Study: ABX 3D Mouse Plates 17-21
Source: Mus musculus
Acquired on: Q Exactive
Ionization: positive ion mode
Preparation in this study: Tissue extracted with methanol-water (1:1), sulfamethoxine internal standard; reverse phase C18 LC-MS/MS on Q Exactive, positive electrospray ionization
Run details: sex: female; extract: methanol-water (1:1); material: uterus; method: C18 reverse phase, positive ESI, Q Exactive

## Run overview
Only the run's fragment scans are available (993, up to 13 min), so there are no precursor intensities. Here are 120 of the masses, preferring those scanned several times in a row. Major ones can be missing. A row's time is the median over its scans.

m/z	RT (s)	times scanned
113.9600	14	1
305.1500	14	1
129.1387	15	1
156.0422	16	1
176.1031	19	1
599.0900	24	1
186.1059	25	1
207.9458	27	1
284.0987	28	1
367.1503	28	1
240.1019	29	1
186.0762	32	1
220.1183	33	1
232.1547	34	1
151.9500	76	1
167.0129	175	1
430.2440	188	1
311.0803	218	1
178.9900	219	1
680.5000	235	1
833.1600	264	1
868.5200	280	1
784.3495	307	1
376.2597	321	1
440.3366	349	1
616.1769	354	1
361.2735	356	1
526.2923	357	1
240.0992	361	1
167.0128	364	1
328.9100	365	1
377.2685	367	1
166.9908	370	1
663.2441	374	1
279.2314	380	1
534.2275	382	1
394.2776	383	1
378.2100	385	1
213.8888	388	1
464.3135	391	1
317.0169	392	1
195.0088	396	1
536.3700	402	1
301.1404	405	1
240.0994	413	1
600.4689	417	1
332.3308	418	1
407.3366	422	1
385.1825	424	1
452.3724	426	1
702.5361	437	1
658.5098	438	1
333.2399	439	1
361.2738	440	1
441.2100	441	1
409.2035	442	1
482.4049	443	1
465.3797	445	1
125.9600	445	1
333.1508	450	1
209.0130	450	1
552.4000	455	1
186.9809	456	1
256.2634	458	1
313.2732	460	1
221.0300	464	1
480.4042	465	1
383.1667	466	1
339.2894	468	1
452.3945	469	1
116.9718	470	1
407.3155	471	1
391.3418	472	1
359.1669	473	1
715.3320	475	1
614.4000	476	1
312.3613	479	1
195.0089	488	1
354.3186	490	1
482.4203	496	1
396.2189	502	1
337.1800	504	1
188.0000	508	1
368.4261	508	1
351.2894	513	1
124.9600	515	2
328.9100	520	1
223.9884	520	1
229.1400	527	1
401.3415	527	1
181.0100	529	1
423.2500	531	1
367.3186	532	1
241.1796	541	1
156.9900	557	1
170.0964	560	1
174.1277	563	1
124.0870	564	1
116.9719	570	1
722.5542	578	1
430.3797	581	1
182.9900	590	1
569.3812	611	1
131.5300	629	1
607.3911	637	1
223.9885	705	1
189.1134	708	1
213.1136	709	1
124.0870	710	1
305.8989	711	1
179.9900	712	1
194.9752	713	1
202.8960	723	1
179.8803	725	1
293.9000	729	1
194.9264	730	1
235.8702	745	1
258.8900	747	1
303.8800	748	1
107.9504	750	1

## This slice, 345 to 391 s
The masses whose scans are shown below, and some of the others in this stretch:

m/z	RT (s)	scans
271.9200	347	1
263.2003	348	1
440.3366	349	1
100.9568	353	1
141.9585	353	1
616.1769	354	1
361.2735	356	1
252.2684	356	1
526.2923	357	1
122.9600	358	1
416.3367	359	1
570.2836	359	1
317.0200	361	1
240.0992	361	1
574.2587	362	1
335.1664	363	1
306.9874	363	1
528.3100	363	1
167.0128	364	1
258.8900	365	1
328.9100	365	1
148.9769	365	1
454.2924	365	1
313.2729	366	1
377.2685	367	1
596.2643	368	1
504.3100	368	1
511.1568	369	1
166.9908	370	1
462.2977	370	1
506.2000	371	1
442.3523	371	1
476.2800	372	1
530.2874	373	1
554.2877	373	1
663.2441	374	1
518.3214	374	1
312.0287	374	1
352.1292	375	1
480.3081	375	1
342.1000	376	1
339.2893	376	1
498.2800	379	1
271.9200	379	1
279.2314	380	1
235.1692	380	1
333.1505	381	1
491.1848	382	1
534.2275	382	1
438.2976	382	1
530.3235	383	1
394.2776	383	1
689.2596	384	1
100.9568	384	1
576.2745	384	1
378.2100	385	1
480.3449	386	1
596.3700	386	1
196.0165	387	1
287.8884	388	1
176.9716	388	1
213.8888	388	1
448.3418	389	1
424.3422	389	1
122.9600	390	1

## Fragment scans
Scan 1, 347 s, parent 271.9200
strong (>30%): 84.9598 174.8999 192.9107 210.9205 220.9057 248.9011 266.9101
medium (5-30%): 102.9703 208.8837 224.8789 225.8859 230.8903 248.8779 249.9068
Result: Likely inorganic or metal-containing ion.

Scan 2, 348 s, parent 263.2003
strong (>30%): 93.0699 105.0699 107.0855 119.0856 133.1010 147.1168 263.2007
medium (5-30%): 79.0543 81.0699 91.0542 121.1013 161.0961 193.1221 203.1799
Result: Composition C17H27O2+; not identified further.
Fragment ions: 79.0543 = C6H7+ (C11H20O2 lost); 81.0699 = C6H9+ (C11H18O2 lost); 91.0542 = C7H7+ (C10H20O2 lost); 93.0699 = C7H9+ (C10H18O2 lost); 105.0699 = C8H9+ (C9H18O2 lost); 107.0855 = C8H11+ (C9H16O2 lost); 119.0856 = C9H11+ (C8H16O2 lost); 121.1013 = C9H13+ (C8H14O2 lost); 133.1010 = C10H13+ (C7H14O2 lost); 147.1168 = C11H15+ (C6H12O2 lost); 161.0961 = C11H13O+ (C6H14O lost); 193.1221 = C12H17O2+ (C5H10 lost); 203.1799 = C15H23+ (C2H4O2 lost); 263.2007 = precursor

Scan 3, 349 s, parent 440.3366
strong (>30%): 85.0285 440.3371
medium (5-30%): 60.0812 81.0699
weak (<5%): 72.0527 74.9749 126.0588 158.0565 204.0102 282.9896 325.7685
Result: Lipid: CAR 18:2;O (C25H45NO5, [M+H]+).
Fragment ions: 60.0812 = C3H10N+; 81.0699 = C6H9+; 85.0285 = C4H5O2+; 440.3371 = precursor

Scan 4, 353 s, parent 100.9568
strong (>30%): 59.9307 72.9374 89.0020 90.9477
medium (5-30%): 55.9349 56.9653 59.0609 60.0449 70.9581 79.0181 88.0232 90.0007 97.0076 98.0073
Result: Likely inorganic or metal-containing ion.

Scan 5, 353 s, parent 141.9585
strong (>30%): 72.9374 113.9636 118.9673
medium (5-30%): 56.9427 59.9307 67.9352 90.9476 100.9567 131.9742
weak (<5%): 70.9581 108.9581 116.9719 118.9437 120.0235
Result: Likely inorganic or metal-containing ion.

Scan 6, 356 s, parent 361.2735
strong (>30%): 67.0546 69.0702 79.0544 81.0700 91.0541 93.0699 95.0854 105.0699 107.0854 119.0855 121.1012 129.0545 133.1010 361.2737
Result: Composition C23H37O3+; not identified further.
Fragment ions: 67.0546 = C5H7+; 69.0702 = C5H9+; 79.0544 = C6H7+; 81.0700 = C6H9+; 91.0541 = C7H7+; 93.0699 = C7H9+; 95.0854 = C7H11+; 105.0699 = C8H9+; 107.0854 = C8H11+; 119.0855 = C9H11+; 121.1012 = C9H13+; 129.0545 = C6H9O3+; 133.1010 = C10H13+; 361.2737 = precursor

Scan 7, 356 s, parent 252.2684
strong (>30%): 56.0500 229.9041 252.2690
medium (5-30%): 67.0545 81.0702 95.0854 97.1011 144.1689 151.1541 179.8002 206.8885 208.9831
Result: Composition C17H34N+; not identified further.
Ranked candidates for C17H33N [M+H]+: 1-ethyl-4-hexyl-2,3,4,6,7,8,9,9a-octahydro-1H-quinolizine, CCCCCCC1CCC(CC)C2CCCCN12 0.06; 3-butyl-5-hexyl-2,3,5,6,7,8-hexahydro-1H-pyrrolizine, CCCCCCC1CCC2CCC(CCCC)N12 0.05; 2-heptyl-5-hex-1-enylpyrrolidine, CCCCC=CC1CCC(CCCCCCC)N1 (in silico) 0.04; none of these 0.85
Fragment ions: 56.0500 = C3H6N+ (C14H28 lost); 67.0545 = C5H7+ (C12H27N lost); 81.0702 = C6H9+ (C11H25N lost); 95.0854 = C7H11+ (C10H23N lost); 97.1011 = C7H13+ (C10H21N lost); 252.2690 = precursor

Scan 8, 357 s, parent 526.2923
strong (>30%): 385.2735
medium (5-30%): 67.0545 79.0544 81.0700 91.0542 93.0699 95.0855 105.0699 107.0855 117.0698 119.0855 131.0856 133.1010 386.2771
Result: [M+H]+ of LPE 22:6, C27H44NO7P (rule-based lipid annotation).
Fragment ions: 67.0545 = C5H7+; 79.0544 = C6H7+; 81.0700 = C6H9+; 91.0542 = C7H7+; 93.0699 = C7H9+; 95.0855 = C7H11+; 105.0699 = C8H9+; 107.0855 = C8H11+; 117.0698 = C9H9+; 119.0855 = C9H11+; 131.0856 = C10H11+; 133.1010 = C10H13+; 385.2735 = C25H37O3+ (C2H8NO4P lost)

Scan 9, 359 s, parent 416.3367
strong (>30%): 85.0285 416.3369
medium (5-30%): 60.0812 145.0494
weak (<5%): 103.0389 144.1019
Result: [M+H]+ of CAR 16:0;O, C23H45NO5 (rule-based lipid annotation).
Fragment ions: 60.0812 = C3H10N+; 85.0285 = C4H5O2+; 103.0389 = C4H7O3+; 144.1019 = C7H14NO2+; 145.0494 = C6H9O4+; 416.3369 = precursor

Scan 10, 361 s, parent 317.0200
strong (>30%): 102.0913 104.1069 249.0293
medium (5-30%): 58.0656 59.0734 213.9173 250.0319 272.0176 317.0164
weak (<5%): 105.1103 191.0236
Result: No confident match or formula.

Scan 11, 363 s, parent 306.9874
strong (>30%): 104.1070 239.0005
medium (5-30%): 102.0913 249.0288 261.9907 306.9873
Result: No annotation.

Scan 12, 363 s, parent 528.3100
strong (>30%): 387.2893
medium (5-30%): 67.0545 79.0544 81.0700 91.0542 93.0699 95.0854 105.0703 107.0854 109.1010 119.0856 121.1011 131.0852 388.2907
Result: Fragments are those of a lysophosphatidylethanolamine. Mass fits LPE 22:5, C27H46NO7P, as [M+H]+.
Fragment ions: 67.0545 = C5H7+; 79.0544 = C6H7+; 81.0700 = C6H9+; 91.0542 = C7H7+; 93.0699 = C7H9+; 95.0854 = C7H11+; 105.0703 = C8H9+; 107.0854 = C8H11+; 109.1010 = C8H13+; 119.0856 = C9H11+; 121.1011 = C9H13+; 131.0852 = C10H11+; 387.2893 = C25H39O3+ (C2H8NO4P lost)

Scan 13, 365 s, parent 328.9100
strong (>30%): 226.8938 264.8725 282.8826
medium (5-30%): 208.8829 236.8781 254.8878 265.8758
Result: Likely inorganic or metal-containing ion.

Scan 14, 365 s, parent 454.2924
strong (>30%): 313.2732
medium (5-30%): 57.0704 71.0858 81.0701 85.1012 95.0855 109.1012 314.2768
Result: Fragments are those of a lysophosphatidylethanolamine. Mass fits LPE 16:0, C21H44NO7P, as [M+H]+. The spectrum gives chain length, not branching or attachment site.
Fragment ions: 57.0704 = C4H9+; 71.0858 = C5H11+; 81.0701 = C6H9+; 85.1012 = C6H13+; 95.0855 = C7H11+; 109.1012 = C8H13+; 313.2732 = C19H37O3+ (C2H8NO4P lost)

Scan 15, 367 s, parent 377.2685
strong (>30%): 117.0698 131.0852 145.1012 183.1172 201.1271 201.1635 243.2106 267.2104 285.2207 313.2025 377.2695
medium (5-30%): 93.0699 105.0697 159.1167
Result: Composition C23H37O4+; not identified further.
Fragment ions: 93.0699 = C7H9+; 105.0697 = C8H9+; 117.0698 = C9H9+; 131.0852 = C10H11+; 145.1012 = C11H13+; 159.1167 = C12H15+; 183.1172 = C14H15+; 201.1271 = C14H17O+ (C9H20O3 lost); 201.1635 = C15H21+ (C8H16O4 lost); 243.2106 = C18H27+ (C5H10O4 lost); 267.2104 = C20H27+; 285.2207 = C20H29O+ (C3H8O3 lost); 377.2695 = precursor

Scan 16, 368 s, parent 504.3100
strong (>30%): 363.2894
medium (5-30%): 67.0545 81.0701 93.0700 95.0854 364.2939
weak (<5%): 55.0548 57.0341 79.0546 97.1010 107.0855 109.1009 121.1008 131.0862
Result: Fragments are those of a lysophosphatidylethanolamine. Mass fits LPE 20:3, C25H46NO7P, as [M+H]+.
Fragment ions: 67.0545 = C5H7+; 79.0546 = C6H7+; 81.0701 = C6H9+; 93.0700 = C7H9+; 95.0854 = C7H11+; 107.0855 = C8H11+; 109.1009 = C8H13+; 363.2894 = C23H39O3+ (C2H8NO4P lost)

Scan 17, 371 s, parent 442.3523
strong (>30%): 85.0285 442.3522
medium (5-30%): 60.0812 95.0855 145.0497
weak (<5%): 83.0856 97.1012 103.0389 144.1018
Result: CAR 18:1;O, C25H47NO5, [M+H]+; acylcarnitine by its class-specific fragments.
Fragment ions: 60.0812 = C3H10N+; 83.0856 = C6H11+; 85.0285 = C4H5O2+; 95.0855 = C7H11+; 144.1018 = C7H14NO2+; 145.0497 = C6H9O4+; 442.3522 = precursor

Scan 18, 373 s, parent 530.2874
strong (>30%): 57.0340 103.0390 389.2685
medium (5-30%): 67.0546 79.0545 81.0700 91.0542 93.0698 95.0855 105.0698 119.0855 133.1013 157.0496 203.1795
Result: Composition C26H45NO8P+; not identified further. Likely class: Glycerophospholipids.
Fragment ions: 57.0340 = C3H5O+; 67.0546 = C5H7+; 79.0545 = C6H7+; 81.0700 = C6H9+; 91.0542 = C7H7+; 93.0698 = C7H9+; 95.0855 = C7H11+; 103.0390 = C4H7O3+; 105.0698 = C8H9+; 119.0855 = C9H11+; 133.1013 = C10H13+; 157.0496 = C7H9O4+; 203.1795 = C15H23+; 389.2685 = C24H37O4+ (C2H8NO4P lost)

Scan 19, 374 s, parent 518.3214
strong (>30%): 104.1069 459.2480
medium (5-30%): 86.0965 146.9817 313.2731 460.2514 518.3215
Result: C24H50NO7P, seen as [M+Na]+: LPC 16:0. Belongs to lysophosphatidylcholine.
Fragment ions: 86.0965 = C5H12N+; 104.1069 = C5H14NO+; 146.9817 = C2H5NaO4P+; 313.2731 = C19H37O3+; 459.2480 = C21H41NaO7P+ (C3H9N lost); 518.3215 = precursor

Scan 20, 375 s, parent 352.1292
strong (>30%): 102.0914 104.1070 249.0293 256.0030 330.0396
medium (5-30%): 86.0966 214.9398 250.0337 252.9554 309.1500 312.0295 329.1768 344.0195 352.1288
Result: Not annotated.

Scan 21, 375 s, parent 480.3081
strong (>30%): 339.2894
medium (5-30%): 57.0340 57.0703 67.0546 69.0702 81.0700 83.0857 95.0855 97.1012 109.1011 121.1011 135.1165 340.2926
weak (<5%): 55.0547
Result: Elutes with scan 17, and together they fit one molecule, C25H47NO5, as [M+H]+ there and [M+K]+ here. Going by this scan only: [M+H]+ of LPE 18:1, C23H46NO7P (rule-based lipid annotation).
Fragment ions: 55.0547 = C4H7+; 57.0340 = C3H5O+; 57.0703 = C4H9+; 67.0546 = C5H7+; 69.0702 = C5H9+; 81.0700 = C6H9+; 83.0857 = C6H11+; 95.0855 = C7H11+; 97.1012 = C7H13+; 109.1011 = C8H13+; 121.1011 = C9H13+; 135.1165 = C10H15+; 339.2894 = C21H39O3+ (C2H8NO4P lost)

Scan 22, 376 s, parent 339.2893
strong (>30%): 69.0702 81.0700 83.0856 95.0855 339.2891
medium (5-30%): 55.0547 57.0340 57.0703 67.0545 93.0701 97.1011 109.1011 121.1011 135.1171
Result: Composition C21H39O3+; not identified further. Likely class: Glycerolipids.
Fragment ions: 55.0547 = C4H7+; 57.0340 = C3H5O+; 57.0703 = C4H9+; 67.0545 = C5H7+; 69.0702 = C5H9+; 81.0700 = C6H9+; 83.0856 = C6H11+; 93.0701 = C7H9+; 95.0855 = C7H11+; 97.1011 = C7H13+; 109.1011 = C8H13+; 121.1011 = C9H13+; 135.1171 = C10H15+; 339.2891 = precursor

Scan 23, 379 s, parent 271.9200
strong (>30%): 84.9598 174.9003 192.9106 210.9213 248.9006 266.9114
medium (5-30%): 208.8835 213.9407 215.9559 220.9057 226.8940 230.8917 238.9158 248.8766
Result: Likely inorganic or metal-containing ion.

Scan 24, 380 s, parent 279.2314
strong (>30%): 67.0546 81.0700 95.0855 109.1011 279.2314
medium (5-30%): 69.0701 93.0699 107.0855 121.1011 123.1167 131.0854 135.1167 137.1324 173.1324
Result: Composition C18H31O2+; not identified further. Likely class: Fatty Acyls.
Fragment ions: 67.0546 = C5H7+; 69.0701 = C5H9+; 81.0700 = C6H9+ (C12H22O2 lost); 93.0699 = C7H9+ (C11H22O2 lost); 95.0855 = C7H11+ (C11H20O2 lost); 107.0855 = C8H11+ (C10H20O2 lost); 109.1011 = C8H13+ (C10H18O2 lost); 121.1011 = C9H13+ (C9H18O2 lost); 123.1167 = C9H15+ (C9H16O2 lost); 131.0854 = C10H11+; 135.1167 = C10H15+ (C8H16O2 lost); 137.1324 = C10H17+ (C8H14O2 lost); 279.2314 = precursor

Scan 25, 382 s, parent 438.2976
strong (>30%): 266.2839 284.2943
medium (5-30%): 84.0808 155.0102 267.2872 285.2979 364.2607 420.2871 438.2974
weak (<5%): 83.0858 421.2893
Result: Lipid LPE O-16:1 (C21H44NO6P, [M+H]+), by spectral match. Class: ether lysophosphatidylethanolamine.
Fragment ions: 83.0858 = C6H11+; 84.0808 = C5H10N+; 155.0102 = C3H8O5P+; 266.2839 = C18H36N+ (C3H9O6P lost); 284.2943 = C18H38NO+ (C3H7O5P lost); 364.2607 = C18H39NO4P+ (C3H6O2 lost); 420.2871 = C21H43NO5P+ (H2O lost); 438.2974 = precursor

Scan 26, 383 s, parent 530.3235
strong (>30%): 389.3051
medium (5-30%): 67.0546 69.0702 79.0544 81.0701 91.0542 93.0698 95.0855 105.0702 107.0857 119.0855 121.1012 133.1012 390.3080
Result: lysophosphatidylethanolamine; LPE 22:4; C27H48NO7P; [M+H]+.
Fragment ions: 67.0546 = C5H7+; 69.0702 = C5H9+; 79.0544 = C6H7+; 81.0701 = C6H9+; 91.0542 = C7H7+; 93.0698 = C7H9+; 95.0855 = C7H11+; 105.0702 = C8H9+; 107.0857 = C8H11+; 119.0855 = C9H11+; 121.1012 = C9H13+; 133.1012 = C10H13+; 389.3051 = C25H41O3+ (C2H8NO4P lost)

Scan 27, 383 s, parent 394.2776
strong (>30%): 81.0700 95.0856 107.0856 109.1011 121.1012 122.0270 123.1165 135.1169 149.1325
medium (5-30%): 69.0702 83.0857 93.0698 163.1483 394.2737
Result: [M+H]+ of C23H39NO2S; best candidate, uncertain: S-geranylgeranyl-cysteine, CC(C)=CCCC(C)=CCCC(C)=CCCC(C)=CCSCC(N)C(=O)O. Likely class: Prenol lipids.
Ranked candidates for C23H39NO2S [M+H]+: S-geranylgeranyl-cysteine, CC(C)=CCCC(C)=CCCC(C)=CCCC(C)=CCSCC(N)C(=O)O 0.58; CC(C)=CCCC(C)=CCC(C=C(C)CCC=C(C)C)SCC(N)C(=O)O 0.06; CC(C)=CCCC(C)=CCCC(C)=CCCC(C)=CCNC(CS)C(=O)O 0.05; CC(C)=CCCC(C)=CCCC(C)=CCCC(C)=CCOC(=O)C(N)CS 0.03; none of these 0.28
Fragment ions: 69.0702 = C5H9+; 81.0700 = C6H9+; 83.0857 = C6H11+; 93.0698 = C7H9+; 95.0856 = C7H11+; 107.0856 = C8H11+; 109.1011 = C8H13+; 121.1012 = C9H13+; 122.0270 = C3H8NO2S+; 123.1165 = C9H15+; 135.1169 = C10H15+; 149.1325 = C11H17+; 163.1483 = C12H19+; 394.2737 = precursor

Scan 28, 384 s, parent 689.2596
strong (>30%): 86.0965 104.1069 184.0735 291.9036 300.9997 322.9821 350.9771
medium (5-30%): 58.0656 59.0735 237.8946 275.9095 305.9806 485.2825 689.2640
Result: Not annotated.

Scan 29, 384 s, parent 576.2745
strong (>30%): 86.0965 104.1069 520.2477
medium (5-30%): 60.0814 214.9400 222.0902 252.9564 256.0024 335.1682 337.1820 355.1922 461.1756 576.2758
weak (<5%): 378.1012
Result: No confident match or formula.

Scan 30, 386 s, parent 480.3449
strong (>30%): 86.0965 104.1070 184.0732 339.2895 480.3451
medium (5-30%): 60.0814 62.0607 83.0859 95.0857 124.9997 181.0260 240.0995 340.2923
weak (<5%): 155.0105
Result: Ion C24H51NO6P+, likely [M+H]+ of C24H50NO6P; structure open. Likely class: Glycerophospholipids.
Fragment ions: 60.0814 = C3H10N+; 62.0607 = C2H8NO+; 83.0859 = C6H11+; 86.0965 = C5H12N+; 95.0857 = C7H11+; 104.1070 = C5H14NO+; 124.9997 = C2H6O4P+; 155.0105 = C3H8O5P+; 181.0260 = C5H10O5P+; 184.0732 = C5H15NO4P+; 240.0995 = C8H19NO5P+; 339.2895 = C21H39O3+; 480.3451 = precursor

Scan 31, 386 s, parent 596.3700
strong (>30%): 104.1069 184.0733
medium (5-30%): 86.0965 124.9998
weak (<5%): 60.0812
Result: LPC 24:6, C32H54NO7P, [M+H]+; lysophosphatidylcholine by its class-specific fragments.
Fragment ions: 60.0812 = C3H10N+; 86.0965 = C5H12N+; 104.1069 = C5H14NO+; 124.9998 = C2H6O4P+; 184.0733 = C5H15NO4P+

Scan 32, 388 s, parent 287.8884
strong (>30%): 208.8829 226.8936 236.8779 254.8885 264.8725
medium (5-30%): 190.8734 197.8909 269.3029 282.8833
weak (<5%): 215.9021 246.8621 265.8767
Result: Likely inorganic or metal-containing ion.

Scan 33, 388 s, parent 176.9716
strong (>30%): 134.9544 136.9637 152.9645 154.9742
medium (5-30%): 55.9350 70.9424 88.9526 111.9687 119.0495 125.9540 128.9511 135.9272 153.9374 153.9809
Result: Likely inorganic or metal-containing ion.

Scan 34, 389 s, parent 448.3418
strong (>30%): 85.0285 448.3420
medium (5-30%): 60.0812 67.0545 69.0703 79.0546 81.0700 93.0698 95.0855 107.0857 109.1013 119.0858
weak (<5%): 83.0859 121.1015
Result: C27H45NO4, seen as [M+H]+: CAR 20:4. (acylcarnitine).
Fragment ions: 60.0812 = C3H10N+; 67.0545 = C5H7+; 69.0703 = C5H9+; 79.0546 = C6H7+; 81.0700 = C6H9+; 83.0859 = C6H11+; 85.0285 = C4H5O2+; 93.0698 = C7H9+; 95.0855 = C7H11+; 107.0857 = C8H11+; 109.1013 = C8H13+; 119.0858 = C9H11+; 121.1015 = C9H13+; 448.3420 = precursor

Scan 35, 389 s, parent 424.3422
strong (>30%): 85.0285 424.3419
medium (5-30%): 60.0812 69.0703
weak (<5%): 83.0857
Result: Composition C25H46NO4+; not identified further. Likely class: Fatty Acyls.
Fragment ions: 60.0812 = C3H10N+; 69.0703 = C5H9+; 85.0285 = C4H5O2+; 424.3419 = precursor

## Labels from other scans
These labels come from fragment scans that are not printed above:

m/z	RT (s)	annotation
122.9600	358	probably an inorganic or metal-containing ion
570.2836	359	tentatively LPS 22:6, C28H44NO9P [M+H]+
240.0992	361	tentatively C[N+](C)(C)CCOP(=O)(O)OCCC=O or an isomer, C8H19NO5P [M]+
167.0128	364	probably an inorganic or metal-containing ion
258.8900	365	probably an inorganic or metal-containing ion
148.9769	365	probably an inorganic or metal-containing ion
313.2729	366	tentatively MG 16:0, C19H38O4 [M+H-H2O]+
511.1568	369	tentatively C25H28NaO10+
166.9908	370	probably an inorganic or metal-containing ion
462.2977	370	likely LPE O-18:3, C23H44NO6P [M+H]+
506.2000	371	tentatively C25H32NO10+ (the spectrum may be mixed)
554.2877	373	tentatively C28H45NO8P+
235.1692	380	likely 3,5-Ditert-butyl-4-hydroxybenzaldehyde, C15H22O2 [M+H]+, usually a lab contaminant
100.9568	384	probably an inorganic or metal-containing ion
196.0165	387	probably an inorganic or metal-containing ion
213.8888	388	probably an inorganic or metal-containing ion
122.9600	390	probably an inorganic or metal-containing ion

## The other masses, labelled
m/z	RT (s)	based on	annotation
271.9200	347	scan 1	probably an inorganic or metal-containing ion
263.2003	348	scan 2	C17H27O2+
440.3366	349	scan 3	CAR 18:2;O, C25H45NO5 [M+H]+
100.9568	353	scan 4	probably an inorganic or metal-containing ion
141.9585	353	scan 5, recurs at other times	probably an inorganic or metal-containing ion (perhaps background, or a peak's tail)
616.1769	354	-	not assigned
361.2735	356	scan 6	C23H37O3+
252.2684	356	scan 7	C17H34N+
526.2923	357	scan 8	LPE 22:6, C27H44NO7P [M+H]+
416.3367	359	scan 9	CAR 16:0;O, C23H45NO5 [M+H]+
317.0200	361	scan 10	not assigned
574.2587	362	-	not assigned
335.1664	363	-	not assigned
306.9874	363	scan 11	not assigned
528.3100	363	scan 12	LPE 22:5, C27H46NO7P [M+H]+
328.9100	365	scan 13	probably an inorganic or metal-containing ion
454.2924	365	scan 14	LPE 16:0, C21H44NO7P [M+H]+
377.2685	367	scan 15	C23H37O4+
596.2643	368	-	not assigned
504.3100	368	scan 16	LPE 20:3, C25H46NO7P [M+H]+
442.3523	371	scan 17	CAR 18:1;O, C25H47NO5 [M+H]+
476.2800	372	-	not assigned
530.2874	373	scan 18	C26H45NO8P+
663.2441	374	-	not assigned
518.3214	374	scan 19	putatively LPC 16:0, C24H50NO7P [M+Na]+
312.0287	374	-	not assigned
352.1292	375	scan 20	not assigned
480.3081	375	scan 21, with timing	LPE 18:1, C23H46NO7P [M+H]+, though it may just be [M+K]+ of the molecule that gives 442.3523 (CAR 18:1;O)
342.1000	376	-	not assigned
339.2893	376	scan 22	C21H39O3+
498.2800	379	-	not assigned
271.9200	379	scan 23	probably an inorganic or metal-containing ion
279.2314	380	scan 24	C18H31O2+
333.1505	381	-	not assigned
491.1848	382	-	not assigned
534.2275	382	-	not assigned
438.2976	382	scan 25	putatively LPE O-16:1, C21H44NO6P [M+H]+
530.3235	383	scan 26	LPE 22:4, C27H48NO7P [M+H]+
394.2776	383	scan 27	tentatively S-geranylgeranyl-cysteine, C23H39NO2S [M+H]+
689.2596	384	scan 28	not assigned
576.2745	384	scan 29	not assigned
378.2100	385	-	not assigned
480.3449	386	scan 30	probably C24H50NO6P [M+H]+
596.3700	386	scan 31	LPC 24:6, C32H54NO7P [M+H]+
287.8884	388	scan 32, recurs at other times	probably an inorganic or metal-containing ion (perhaps background, or a peak's tail)
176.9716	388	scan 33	probably an inorganic or metal-containing ion
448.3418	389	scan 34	putatively CAR 20:4, C27H45NO4 [M+H]+
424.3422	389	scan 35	C25H46NO4+